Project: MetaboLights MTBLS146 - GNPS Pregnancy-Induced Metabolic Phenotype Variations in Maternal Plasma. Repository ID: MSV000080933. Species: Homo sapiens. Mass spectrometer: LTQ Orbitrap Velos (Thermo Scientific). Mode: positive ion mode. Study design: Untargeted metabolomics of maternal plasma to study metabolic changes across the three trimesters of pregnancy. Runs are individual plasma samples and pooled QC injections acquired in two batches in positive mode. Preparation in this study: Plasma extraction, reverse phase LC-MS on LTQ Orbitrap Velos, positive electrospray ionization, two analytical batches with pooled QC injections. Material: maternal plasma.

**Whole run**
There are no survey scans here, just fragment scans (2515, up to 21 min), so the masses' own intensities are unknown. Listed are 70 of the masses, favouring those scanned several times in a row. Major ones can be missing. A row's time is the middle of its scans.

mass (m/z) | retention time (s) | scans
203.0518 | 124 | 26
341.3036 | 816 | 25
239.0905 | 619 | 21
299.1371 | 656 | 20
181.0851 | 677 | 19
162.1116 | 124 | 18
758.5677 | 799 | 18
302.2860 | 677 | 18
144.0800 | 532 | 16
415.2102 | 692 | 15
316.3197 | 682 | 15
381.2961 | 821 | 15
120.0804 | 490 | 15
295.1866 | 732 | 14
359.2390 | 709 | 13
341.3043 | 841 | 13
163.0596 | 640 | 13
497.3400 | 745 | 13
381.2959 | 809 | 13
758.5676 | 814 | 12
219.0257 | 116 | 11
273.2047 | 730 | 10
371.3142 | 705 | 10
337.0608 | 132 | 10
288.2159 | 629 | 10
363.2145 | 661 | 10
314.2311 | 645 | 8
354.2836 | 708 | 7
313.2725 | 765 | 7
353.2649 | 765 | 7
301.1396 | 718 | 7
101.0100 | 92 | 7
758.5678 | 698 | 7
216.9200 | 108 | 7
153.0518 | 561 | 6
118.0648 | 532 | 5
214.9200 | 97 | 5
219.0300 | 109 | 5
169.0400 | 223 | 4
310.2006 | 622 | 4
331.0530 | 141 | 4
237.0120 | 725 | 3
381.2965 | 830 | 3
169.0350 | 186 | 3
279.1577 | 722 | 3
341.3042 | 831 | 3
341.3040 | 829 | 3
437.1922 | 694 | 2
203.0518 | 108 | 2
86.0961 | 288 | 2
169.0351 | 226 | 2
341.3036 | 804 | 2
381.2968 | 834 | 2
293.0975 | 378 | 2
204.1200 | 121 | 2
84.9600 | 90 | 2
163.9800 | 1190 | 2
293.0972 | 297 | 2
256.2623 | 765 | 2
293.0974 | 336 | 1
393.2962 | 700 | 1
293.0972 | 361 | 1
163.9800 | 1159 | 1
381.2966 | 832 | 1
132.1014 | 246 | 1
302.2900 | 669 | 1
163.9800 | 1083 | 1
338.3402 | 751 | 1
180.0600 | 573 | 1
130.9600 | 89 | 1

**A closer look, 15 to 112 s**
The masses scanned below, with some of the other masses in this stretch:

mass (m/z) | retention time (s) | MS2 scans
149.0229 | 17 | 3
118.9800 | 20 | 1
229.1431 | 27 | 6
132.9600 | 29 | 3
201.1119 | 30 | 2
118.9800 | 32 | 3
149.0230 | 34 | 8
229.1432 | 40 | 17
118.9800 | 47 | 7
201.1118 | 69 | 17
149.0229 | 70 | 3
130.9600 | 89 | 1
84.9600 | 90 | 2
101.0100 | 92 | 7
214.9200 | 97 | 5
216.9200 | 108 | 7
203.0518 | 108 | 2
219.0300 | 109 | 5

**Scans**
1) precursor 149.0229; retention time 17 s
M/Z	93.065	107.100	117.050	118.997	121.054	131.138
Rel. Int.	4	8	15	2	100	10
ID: Tentative composition C8H5O3+. This scan alone may not settle the call. Some main peaks are unassigned, so the spectrum may be mixed.

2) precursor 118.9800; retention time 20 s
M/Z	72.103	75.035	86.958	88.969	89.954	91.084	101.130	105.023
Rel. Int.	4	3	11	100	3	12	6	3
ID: Reads as inorganic or metal-containing ion. This scan alone may not settle the call.

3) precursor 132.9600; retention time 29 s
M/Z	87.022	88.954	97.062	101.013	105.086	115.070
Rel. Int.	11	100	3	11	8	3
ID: Reads as inorganic or metal-containing ion. This scan alone may not settle the call.

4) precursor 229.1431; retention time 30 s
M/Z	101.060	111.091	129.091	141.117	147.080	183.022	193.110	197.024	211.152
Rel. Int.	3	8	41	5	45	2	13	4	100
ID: Tentative composition C12H21O4+. This scan alone may not settle the call. Some main peaks are unassigned, so the spectrum may be mixed.

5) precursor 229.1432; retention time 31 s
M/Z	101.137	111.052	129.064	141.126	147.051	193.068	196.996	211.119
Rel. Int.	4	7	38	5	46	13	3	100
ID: Tentative composition C12H21O4+. This scan alone may not settle the call. Some main peaks are unassigned, so the spectrum may be mixed.

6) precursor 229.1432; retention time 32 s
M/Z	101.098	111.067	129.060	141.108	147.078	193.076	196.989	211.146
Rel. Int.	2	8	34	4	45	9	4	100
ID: Tentative composition C12H21O4+. This scan alone may not settle the call. Some main peaks are unassigned, so the spectrum may be mixed.

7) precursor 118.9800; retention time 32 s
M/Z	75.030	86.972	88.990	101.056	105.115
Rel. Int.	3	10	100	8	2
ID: Reads as inorganic or metal-containing ion. This scan alone may not settle the call.

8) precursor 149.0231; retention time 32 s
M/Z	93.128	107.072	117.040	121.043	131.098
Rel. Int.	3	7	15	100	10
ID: Tentative composition C8H5O3+. This scan alone may not settle the call. Some main peaks are unassigned, so the spectrum may be mixed.

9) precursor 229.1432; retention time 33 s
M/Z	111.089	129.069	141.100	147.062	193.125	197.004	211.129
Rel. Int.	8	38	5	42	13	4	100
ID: Tentative composition C12H21O4+. This scan alone may not settle the call.

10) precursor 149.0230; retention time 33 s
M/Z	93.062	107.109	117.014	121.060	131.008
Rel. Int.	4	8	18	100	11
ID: Tentative composition C8H5O3+. This scan alone may not settle the call. Some main peaks are unassigned, so the spectrum may be mixed.

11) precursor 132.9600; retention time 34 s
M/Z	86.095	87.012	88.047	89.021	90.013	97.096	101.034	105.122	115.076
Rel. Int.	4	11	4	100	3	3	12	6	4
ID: Reads as inorganic or metal-containing ion. This scan alone may not settle the call.

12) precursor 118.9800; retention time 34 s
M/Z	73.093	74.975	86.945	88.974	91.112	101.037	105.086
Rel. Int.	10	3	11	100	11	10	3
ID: Reads as inorganic or metal-containing ion. This scan alone may not settle the call.

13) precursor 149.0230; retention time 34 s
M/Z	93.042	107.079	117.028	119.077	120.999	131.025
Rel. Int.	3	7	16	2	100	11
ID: Tentative composition C8H5O3+. This scan alone may not settle the call. Some main peaks are unassigned, so the spectrum may be mixed.

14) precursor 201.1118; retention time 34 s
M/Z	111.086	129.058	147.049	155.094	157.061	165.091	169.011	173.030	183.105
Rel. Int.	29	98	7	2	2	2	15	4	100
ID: Tentative composition C10H17O4+. This scan alone may not settle the call. Some main peaks are unassigned, so the spectrum may be mixed.

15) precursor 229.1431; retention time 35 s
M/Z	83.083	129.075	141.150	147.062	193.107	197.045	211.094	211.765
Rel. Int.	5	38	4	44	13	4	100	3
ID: Tentative composition C12H21O4+. This scan alone may not settle the call. Some main peaks are unassigned, so the spectrum may be mixed.

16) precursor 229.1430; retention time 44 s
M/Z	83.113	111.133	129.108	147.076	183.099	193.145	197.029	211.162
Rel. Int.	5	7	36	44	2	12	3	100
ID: Tentative composition C12H21O4+. This scan alone may not settle the call. Some main peaks are unassigned, so the spectrum may be mixed.

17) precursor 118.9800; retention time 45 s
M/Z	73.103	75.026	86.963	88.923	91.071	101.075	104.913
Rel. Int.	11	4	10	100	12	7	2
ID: Reads as inorganic or metal-containing ion. This scan alone may not settle the call.

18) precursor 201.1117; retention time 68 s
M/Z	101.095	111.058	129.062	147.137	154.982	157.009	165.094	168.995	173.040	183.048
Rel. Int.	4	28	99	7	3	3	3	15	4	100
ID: Tentative composition C10H17O4+. This scan alone may not settle the call. Some main peaks are unassigned, so the spectrum may be mixed.

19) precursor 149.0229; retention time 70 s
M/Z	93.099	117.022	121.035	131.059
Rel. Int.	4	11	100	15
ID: Tentative composition C8H5O3+. This scan alone may not settle the call. Some main peaks are unassigned, so the spectrum may be mixed.

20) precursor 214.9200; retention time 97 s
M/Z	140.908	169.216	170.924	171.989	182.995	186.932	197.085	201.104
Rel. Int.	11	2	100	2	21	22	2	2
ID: Reads as inorganic or metal-containing ion.

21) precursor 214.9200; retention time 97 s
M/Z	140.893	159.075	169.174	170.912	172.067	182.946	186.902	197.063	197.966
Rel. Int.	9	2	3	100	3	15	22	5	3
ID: Reads as inorganic or metal-containing ion. This scan alone may not settle the call.

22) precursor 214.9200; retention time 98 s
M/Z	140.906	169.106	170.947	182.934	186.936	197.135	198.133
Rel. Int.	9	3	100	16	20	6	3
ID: Reads as inorganic or metal-containing ion. This scan alone may not settle the call.

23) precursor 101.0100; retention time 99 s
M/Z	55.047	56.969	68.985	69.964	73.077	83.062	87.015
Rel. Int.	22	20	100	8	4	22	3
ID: Reads as inorganic or metal-containing ion. This scan alone may not settle the call.

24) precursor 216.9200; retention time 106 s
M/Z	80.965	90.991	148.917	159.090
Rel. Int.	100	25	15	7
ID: Reads as inorganic or metal-containing ion.

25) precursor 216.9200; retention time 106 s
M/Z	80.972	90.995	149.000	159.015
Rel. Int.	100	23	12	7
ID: Reads as inorganic or metal-containing ion. This scan alone may not settle the call.

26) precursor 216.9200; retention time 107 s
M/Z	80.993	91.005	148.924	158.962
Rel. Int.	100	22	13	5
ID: Reads as inorganic or metal-containing ion. This scan alone may not settle the call.

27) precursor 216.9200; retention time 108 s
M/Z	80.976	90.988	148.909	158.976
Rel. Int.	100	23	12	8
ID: Reads as inorganic or metal-containing ion. This scan alone may not settle the call.

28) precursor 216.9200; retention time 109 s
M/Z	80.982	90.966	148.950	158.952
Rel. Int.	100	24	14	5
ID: Reads as inorganic or metal-containing ion.

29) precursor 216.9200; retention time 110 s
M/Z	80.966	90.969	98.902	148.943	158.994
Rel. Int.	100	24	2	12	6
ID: Reads as inorganic or metal-containing ion.

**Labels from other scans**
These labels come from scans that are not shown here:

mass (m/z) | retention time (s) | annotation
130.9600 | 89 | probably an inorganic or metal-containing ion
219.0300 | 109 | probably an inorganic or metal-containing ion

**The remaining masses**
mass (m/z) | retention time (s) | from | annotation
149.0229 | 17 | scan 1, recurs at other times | tentatively C8H5O3+ (the spectrum may be mixed) (perhaps background, or a peak's tail)
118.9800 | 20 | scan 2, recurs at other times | probably an inorganic or metal-containing ion (perhaps background, or a peak's tail)
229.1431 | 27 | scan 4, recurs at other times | tentatively C12H21O4+ (the spectrum may be mixed) (perhaps background, or a peak's tail)
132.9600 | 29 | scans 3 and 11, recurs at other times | probably an inorganic or metal-containing ion (perhaps background, or a peak's tail)
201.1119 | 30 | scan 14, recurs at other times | tentatively C10H17O4+ (the spectrum may be mixed) (perhaps background, or a peak's tail)
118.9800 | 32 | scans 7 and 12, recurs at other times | probably an inorganic or metal-containing ion (perhaps background, or a peak's tail)
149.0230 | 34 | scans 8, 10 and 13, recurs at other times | tentatively C8H5O3+ (the spectrum may be mixed) (perhaps background, or a peak's tail)
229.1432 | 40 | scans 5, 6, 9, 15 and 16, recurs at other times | tentatively C12H21O4+ (the spectrum may be mixed) (perhaps background, or a peak's tail)
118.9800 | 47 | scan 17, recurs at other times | probably an inorganic or metal-containing ion (perhaps background, or a peak's tail)
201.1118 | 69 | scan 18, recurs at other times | tentatively C10H17O4+ (the spectrum may be mixed) (perhaps background, or a peak's tail)
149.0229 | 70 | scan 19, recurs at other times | tentatively C8H5O3+ (the spectrum may be mixed) (perhaps background, or a peak's tail)
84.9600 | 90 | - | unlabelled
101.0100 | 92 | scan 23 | probably an inorganic or metal-containing ion
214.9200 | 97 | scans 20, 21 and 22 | probably an inorganic or metal-containing ion
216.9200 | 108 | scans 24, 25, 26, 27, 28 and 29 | probably an inorganic or metal-containing ion
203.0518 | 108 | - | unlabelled